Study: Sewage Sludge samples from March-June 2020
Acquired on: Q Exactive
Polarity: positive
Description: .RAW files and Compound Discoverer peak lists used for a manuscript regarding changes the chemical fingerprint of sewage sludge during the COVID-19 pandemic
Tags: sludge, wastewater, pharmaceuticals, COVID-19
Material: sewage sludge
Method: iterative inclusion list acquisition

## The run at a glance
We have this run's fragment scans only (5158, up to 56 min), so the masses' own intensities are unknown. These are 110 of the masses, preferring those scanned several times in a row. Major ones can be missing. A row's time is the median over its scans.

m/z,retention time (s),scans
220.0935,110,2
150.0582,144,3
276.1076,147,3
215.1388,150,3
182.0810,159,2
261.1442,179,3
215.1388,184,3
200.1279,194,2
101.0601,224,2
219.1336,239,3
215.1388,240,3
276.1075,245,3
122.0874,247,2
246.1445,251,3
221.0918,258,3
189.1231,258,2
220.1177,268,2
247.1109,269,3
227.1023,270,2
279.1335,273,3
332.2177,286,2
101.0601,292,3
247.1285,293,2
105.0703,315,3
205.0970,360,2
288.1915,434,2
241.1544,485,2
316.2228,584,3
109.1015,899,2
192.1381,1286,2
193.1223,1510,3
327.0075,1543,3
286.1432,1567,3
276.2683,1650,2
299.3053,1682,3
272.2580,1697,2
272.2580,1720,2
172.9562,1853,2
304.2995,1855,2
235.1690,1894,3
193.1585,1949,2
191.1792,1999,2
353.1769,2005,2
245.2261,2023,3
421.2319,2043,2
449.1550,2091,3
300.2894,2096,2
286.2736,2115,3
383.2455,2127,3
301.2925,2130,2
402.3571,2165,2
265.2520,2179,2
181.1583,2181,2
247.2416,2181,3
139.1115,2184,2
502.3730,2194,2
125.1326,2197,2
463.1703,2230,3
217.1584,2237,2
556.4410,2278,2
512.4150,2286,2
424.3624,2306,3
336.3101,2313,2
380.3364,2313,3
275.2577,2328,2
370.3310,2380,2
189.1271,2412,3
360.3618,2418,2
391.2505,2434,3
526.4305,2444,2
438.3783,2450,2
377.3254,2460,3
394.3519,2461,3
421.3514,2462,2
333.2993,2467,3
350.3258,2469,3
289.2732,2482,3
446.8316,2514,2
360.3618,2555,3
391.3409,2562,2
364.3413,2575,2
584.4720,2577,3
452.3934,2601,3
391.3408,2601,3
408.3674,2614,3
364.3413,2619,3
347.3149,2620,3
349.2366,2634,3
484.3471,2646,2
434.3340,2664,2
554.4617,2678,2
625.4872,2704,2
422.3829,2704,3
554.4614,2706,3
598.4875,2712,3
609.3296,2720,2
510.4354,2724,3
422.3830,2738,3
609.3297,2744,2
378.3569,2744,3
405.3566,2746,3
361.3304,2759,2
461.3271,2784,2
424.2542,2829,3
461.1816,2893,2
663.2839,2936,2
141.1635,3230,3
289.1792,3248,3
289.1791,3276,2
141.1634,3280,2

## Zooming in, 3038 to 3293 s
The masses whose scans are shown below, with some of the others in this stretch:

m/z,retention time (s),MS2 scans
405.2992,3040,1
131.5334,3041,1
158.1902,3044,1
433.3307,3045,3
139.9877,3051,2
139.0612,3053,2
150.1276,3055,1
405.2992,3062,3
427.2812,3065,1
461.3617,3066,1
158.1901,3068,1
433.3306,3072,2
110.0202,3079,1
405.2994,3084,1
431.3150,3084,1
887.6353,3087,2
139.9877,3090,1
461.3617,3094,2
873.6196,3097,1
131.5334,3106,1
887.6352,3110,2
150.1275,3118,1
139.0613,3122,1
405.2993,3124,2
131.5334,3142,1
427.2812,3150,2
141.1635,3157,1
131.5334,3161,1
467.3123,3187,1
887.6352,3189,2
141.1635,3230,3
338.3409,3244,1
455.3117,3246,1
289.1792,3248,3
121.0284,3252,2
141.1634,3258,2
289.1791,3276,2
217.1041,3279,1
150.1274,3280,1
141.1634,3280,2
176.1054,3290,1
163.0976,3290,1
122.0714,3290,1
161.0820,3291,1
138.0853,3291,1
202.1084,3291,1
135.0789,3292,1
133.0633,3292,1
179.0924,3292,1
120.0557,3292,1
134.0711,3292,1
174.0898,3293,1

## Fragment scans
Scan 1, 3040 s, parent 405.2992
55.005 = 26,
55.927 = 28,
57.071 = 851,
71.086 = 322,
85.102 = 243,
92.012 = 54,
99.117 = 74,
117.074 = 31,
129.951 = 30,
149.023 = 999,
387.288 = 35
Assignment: Likely formula C25H40O4 ([M+H]+, ion C25H41O4+). Confidence 0.98. Likely class: Benzene and substituted derivatives.
Fragment ions: 57.071 = C4H9+ | 71.086 = C5H11+ | 85.102 = C6H13+ | 99.117 = C7H15+ | 149.023 = C8H5O3+
Chance of each structure for C25H40O4 [M+H]+: 1-O-heptyl 2-O-(8-methylnonyl) benzene-1,2-dicarboxylate, CCCCCCCOC(=O)c1ccccc1C(=O)OCCCCCCCC(C)C, p=0.20 | CC(C)CCCCCCCOC(=O)c1ccccc1C(=O)OCCCCC(C)C (in silico), p=0.10 | CC(C)CCCCCCOC(=O)c1ccccc1C(=O)OCCCCCC(C)C, p=0.05 | CCCCCCCCCCOC(=O)c1ccccc1C(=O)OC(C(C)C)C(C)C, p=0.04 | none of these, p=0.61

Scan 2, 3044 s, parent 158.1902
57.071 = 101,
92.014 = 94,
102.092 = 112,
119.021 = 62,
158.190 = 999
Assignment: Composition C10H24N+; not identified further.

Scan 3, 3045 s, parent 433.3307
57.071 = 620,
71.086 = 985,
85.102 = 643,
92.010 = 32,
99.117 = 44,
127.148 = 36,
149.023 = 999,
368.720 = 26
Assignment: Likely formula C27H44O4 ([M+H]+, ion C27H45O4+). Confidence 0.92.
Fragment ions: 57.071 = C4H9+ | 71.086 = C5H11+ | 85.102 = C6H13+ | 99.117 = C7H15+ | 149.023 = C8H5O3+
Chance of each structure for C27H44O4 [M+H]+: CC(C)CCCCCCCOC(=O)c1ccccc1C(=O)OCCCCCCC(C)C, p=0.14 | 2-O-decyl 1-O-nonyl benzene-1,2-dicarboxylate, CCCCCCCCCCOC(=O)c1ccccc1C(=O)OCCCCCCCCC, p=0.09 | none of these, p=0.77

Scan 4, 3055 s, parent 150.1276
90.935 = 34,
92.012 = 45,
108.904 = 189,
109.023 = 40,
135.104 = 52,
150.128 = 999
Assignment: Ion formula probably C10H16N+.

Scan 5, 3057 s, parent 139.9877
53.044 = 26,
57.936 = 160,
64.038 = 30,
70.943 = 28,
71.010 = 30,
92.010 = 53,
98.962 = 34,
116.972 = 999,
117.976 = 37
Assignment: Likely inorganic or metal-containing ion. Confidence 0.80.

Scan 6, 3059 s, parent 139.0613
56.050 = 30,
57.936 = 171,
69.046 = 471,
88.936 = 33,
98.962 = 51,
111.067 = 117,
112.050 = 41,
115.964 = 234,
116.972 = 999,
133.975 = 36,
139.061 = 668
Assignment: Losses from the precursor: CO to 111.067. Low-mass fragments fit 111.067 C4H7N4+.

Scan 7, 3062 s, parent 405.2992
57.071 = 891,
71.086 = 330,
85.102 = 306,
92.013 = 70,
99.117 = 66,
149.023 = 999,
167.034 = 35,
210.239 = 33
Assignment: Likely formula C25H40O4 ([M+H]+, ion C25H41O4+). Confidence 0.98.
Fragment ions: 57.071 = C4H9+ | 71.086 = C5H11+ | 85.102 = C6H13+ | 99.117 = C7H15+ | 149.023 = C8H5O3+
Chance of each structure for C25H40O4 [M+H]+: 1-O-heptyl 2-O-(8-methylnonyl) benzene-1,2-dicarboxylate, CCCCCCCOC(=O)c1ccccc1C(=O)OCCCCCCCC(C)C, p=0.20 | CC(C)CCCCCCCOC(=O)c1ccccc1C(=O)OCCCCC(C)C (in silico), p=0.10 | CC(C)CCCCCCOC(=O)c1ccccc1C(=O)OCCCCCC(C)C, p=0.05 | CCCCCCCCCCOC(=O)c1ccccc1C(=O)OC(C(C)C)C(C)C, p=0.04 | none of these, p=0.61

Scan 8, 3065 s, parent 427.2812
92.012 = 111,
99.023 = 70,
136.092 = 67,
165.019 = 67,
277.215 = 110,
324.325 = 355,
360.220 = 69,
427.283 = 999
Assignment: Composition C25H40NaO4+; not identified further. Another ion of the same compound would help confirm this.

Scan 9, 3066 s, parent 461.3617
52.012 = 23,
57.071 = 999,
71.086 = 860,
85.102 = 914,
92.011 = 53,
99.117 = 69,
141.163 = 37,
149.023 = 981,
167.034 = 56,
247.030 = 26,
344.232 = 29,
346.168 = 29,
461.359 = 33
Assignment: Tentatively CC(C)CCCCCCCCOC(=O)c1ccccc1C(=O)OCCCCCCCC(C)C or a related isomer (C29H48O4, [M+H]+). Confidence 0.51.
Fragment ions: 57.071 = C4H9+ | 71.086 = C5H11+ | 85.102 = C6H13+ | 99.117 = C7H15+ | 149.023 = C8H5O3+ | 167.034 = C8H7O4+ | 461.359 = C29H49O4+ (precursor)
Chance of each structure for C29H48O4 [M+H]+: CC(C)CCCCCCCCOC(=O)c1ccccc1C(=O)OCCCCCCCC(C)C, p=0.16 | 1-O-decyl 2-O-undecyl benzene-1,2-dicarboxylate, CCCCCCCCCCCOC(=O)c1ccccc1C(=O)OCCCCCCCCCC, p=0.08 | CC(C)CCCCCCCCCCOC(=O)c1ccccc1C(=O)OCCCCCC(C)C, p=0.05 | 1-O-decyl 2-O-(9-methyldecyl) benzene-1,2-dicarboxylate, CCCCCCCCCCOC(=O)c1ccccc1C(=O)OCCCCCCCCC(C)C, p=0.04 | 2-O-(8-methylnonyl) 1-O-undecyl benzene-1,2-dicarboxylate, CCCCCCCCCCCOC(=O)c1ccccc1C(=O)OCCCCCCCC(C)C, p=0.03 | none of these, p=0.64

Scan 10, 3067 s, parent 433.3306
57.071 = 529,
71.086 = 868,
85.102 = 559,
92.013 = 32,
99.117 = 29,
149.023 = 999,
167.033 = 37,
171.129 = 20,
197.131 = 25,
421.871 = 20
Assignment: Likely formula C27H44O4 ([M+H]+, ion C27H45O4+). Confidence 0.92.
Fragment ions: 57.071 = C4H9+ | 71.086 = C5H11+ | 85.102 = C6H13+ | 149.023 = C8H5O3+
Chance of each structure for C27H44O4 [M+H]+: CC(C)CCCCCCCOC(=O)c1ccccc1C(=O)OCCCCCCC(C)C, p=0.14 | 2-O-decyl 1-O-nonyl benzene-1,2-dicarboxylate, CCCCCCCCCCOC(=O)c1ccccc1C(=O)OCCCCCCCCC, p=0.09 | none of these, p=0.77

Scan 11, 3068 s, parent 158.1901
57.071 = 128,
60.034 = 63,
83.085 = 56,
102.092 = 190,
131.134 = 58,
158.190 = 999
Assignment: Composition C10H24N+; not identified further.

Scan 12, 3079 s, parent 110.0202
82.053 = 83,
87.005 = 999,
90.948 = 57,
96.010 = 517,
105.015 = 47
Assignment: Likely inorganic or metal-containing ion. Confidence 0.92.

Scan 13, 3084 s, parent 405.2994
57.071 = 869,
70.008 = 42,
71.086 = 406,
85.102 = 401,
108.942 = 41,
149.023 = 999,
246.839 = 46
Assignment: Likely formula C25H40O4 ([M+H]+, ion C25H41O4+). Confidence 0.98.
Fragment ions: 57.071 = C4H9+ | 71.086 = C5H11+ | 85.102 = C6H13+ | 149.023 = C8H5O3+
Chance of each structure for C25H40O4 [M+H]+: 1-O-heptyl 2-O-(8-methylnonyl) benzene-1,2-dicarboxylate, CCCCCCCOC(=O)c1ccccc1C(=O)OCCCCCCCC(C)C, p=0.20 | CC(C)CCCCCCCOC(=O)c1ccccc1C(=O)OCCCCC(C)C (in silico), p=0.10 | CC(C)CCCCCCOC(=O)c1ccccc1C(=O)OCCCCCC(C)C, p=0.05 | CCCCCCCCCCOC(=O)c1ccccc1C(=O)OC(C(C)C)C(C)C, p=0.04 | none of these, p=0.61

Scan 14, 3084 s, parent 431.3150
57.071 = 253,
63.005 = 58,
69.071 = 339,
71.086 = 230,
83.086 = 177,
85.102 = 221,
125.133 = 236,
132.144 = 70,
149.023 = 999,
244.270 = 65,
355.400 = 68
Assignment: Likely formula C27H42O4 ([M+H]+, ion C27H43O4+). Confidence 0.85.
Fragment ions: 57.071 = C4H9+ | 69.071 = C5H9+ | 71.086 = C5H11+ | 83.086 = C6H11+ | 85.102 = C6H13+ | 125.133 = C9H17+ | 149.023 = C8H5O3+
Chance of each structure for C27H42O4 [M+H]+: CCCCCC=CCCOC(=O)c1ccccc1C(=O)OCCCCCCCCCC (in silico), p=0.15 | 2-O-pent-4-enyl 1-O-tetradecyl benzene-1,2-dicarboxylate, C=CCCCOC(=O)c1ccccc1C(=O)OCCCCCCCCCCCCCC, p=0.05 | C=C(C)CCOC(=O)c1ccccc1C(=O)OCCCCCCCCCCCCCC, p=0.05 | none of these, p=0.75

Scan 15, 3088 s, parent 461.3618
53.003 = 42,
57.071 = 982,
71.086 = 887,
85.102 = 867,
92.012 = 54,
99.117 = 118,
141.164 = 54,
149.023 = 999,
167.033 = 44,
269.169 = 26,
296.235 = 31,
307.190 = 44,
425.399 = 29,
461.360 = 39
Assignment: Tentatively CC(C)CCCCCCCCOC(=O)c1ccccc1C(=O)OCCCCCCCC(C)C or a related isomer (C29H48O4, [M+H]+). Confidence 0.51.
Fragment ions: 53.003 = C3HO+ | 57.071 = C4H9+ | 71.086 = C5H11+ | 85.102 = C6H13+ | 99.117 = C7H15+ | 141.164 = C10H21+ | 149.023 = C8H5O3+ | 461.360 = C29H49O4+ (precursor)
Chance of each structure for C29H48O4 [M+H]+: CC(C)CCCCCCCCOC(=O)c1ccccc1C(=O)OCCCCCCCC(C)C, p=0.16 | 1-O-decyl 2-O-undecyl benzene-1,2-dicarboxylate, CCCCCCCCCCCOC(=O)c1ccccc1C(=O)OCCCCCCCCCC, p=0.08 | CC(C)CCCCCCCCCCOC(=O)c1ccccc1C(=O)OCCCCCC(C)C, p=0.05 | 1-O-decyl 2-O-(9-methyldecyl) benzene-1,2-dicarboxylate, CCCCCCCCCCOC(=O)c1ccccc1C(=O)OCCCCCCCCC(C)C, p=0.04 | 2-O-(8-methylnonyl) 1-O-undecyl benzene-1,2-dicarboxylate, CCCCCCCCCCCOC(=O)c1ccccc1C(=O)OCCCCCCCC(C)C, p=0.03 | none of these, p=0.64

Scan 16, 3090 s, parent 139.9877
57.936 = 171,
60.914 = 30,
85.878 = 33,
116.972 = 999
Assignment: Likely inorganic or metal-containing ion. Confidence 0.65.

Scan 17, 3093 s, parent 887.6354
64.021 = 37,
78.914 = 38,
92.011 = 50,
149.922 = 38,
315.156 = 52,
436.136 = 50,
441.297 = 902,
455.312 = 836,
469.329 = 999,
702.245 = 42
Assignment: Ion formula probably C54H88NaO8+. Another ion of the same compound would help confirm this.

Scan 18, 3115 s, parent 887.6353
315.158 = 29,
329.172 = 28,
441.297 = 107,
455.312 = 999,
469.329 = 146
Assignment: Ion formula probably C54H88NaO8+.

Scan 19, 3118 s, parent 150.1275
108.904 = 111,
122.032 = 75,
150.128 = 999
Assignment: Composition C10H16N+; not identified further. A better scan would help confirm this.

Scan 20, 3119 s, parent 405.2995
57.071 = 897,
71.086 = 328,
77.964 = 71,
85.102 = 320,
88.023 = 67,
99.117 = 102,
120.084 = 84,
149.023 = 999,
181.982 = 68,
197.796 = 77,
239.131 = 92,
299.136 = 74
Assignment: Likely formula C25H40O4 ([M+H]+, ion C25H41O4+). Confidence 0.96.
Fragment ions: 57.071 = C4H9+ | 71.086 = C5H11+ | 85.102 = C6H13+ | 99.117 = C7H15+ | 149.023 = C8H5O3+
Chance of each structure for C25H40O4 [M+H]+: 1-O-heptyl 2-O-(8-methylnonyl) benzene-1,2-dicarboxylate, CCCCCCCOC(=O)c1ccccc1C(=O)OCCCCCCCC(C)C, p=0.20 | CC(C)CCCCCCCOC(=O)c1ccccc1C(=O)OCCCCC(C)C (in silico), p=0.10 | CC(C)CCCCCCOC(=O)c1ccccc1C(=O)OCCCCCC(C)C, p=0.05 | CCCCCCCCCCOC(=O)c1ccccc1C(=O)OC(C(C)C)C(C)C, p=0.04 | none of these, p=0.61

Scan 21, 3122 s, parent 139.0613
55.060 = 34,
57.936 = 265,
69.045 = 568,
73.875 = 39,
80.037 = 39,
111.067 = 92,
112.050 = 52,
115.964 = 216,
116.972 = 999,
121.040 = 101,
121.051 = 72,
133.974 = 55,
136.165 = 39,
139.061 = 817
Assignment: Low-mass fragments fit 121.051 C5H5N4+, 111.067 C4H7N4+.

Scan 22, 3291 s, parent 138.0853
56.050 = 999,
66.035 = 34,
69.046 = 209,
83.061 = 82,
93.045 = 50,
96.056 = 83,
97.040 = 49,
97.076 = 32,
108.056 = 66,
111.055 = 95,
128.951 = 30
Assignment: Not annotated.

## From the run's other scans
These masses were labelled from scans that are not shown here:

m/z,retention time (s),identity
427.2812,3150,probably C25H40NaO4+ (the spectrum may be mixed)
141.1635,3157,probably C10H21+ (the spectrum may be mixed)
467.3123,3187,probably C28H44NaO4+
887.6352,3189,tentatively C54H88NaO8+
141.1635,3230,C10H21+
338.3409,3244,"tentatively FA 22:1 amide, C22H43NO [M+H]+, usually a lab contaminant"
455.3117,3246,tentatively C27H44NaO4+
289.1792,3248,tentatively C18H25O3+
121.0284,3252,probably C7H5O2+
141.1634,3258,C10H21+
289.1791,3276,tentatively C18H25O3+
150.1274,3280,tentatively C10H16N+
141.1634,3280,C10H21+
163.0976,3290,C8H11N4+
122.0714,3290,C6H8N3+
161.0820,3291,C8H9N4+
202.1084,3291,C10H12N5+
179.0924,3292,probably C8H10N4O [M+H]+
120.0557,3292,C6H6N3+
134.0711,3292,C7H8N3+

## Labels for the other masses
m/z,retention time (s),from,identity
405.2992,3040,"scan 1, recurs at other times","probably C25H40O4 [M+H]+ (perhaps background, or a peak's tail)"
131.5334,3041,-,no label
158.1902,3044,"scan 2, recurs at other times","probably C10H24N+ (perhaps background, or a peak's tail)"
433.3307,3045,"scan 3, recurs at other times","probably C27H44O4 [M+H]+ (perhaps background, or a peak's tail)"
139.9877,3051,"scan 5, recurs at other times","probably an inorganic or metal-containing ion (perhaps background, or a peak's tail)"
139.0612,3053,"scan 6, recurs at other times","no label (perhaps background, or a peak's tail)"
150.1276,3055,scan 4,tentatively C10H16N+
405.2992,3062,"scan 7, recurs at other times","probably C25H40O4 [M+H]+ (perhaps background, or a peak's tail)"
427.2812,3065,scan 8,probably C25H40NaO4+
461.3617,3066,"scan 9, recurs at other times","tentatively CC(C)CCCCCCCCOC(=O)c1ccccc1C(=O)OCCCCCCCC(C)C or an isomer, C29H48O4 [M+H]+, usually a lab contaminant (perhaps background, or a peak's tail)"
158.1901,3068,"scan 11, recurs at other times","probably C10H24N+ (perhaps background, or a peak's tail)"
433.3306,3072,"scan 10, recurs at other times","probably C27H44O4 [M+H]+ (perhaps background, or a peak's tail)"
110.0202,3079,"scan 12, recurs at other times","probably an inorganic or metal-containing ion (perhaps background, or a peak's tail)"
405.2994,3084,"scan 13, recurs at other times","probably C25H40O4 [M+H]+ (perhaps background, or a peak's tail)"
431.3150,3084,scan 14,probably C27H42O4 [M+H]+
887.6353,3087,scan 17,tentatively C54H88NaO8+
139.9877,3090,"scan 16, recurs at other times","probably an inorganic or metal-containing ion (perhaps background, or a peak's tail)"
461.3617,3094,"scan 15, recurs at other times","tentatively CC(C)CCCCCCCCOC(=O)c1ccccc1C(=O)OCCCCCCCC(C)C or an isomer, C29H48O4 [M+H]+, usually a lab contaminant (perhaps background, or a peak's tail)"
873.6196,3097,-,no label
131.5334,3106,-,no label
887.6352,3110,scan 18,tentatively C54H88NaO8+
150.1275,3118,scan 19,probably C10H16N+
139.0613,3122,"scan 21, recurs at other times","no label (perhaps background, or a peak's tail)"
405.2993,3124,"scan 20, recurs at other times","probably C25H40O4 [M+H]+ (perhaps background, or a peak's tail)"
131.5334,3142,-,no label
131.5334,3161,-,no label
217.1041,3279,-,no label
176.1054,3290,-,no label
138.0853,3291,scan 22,no label
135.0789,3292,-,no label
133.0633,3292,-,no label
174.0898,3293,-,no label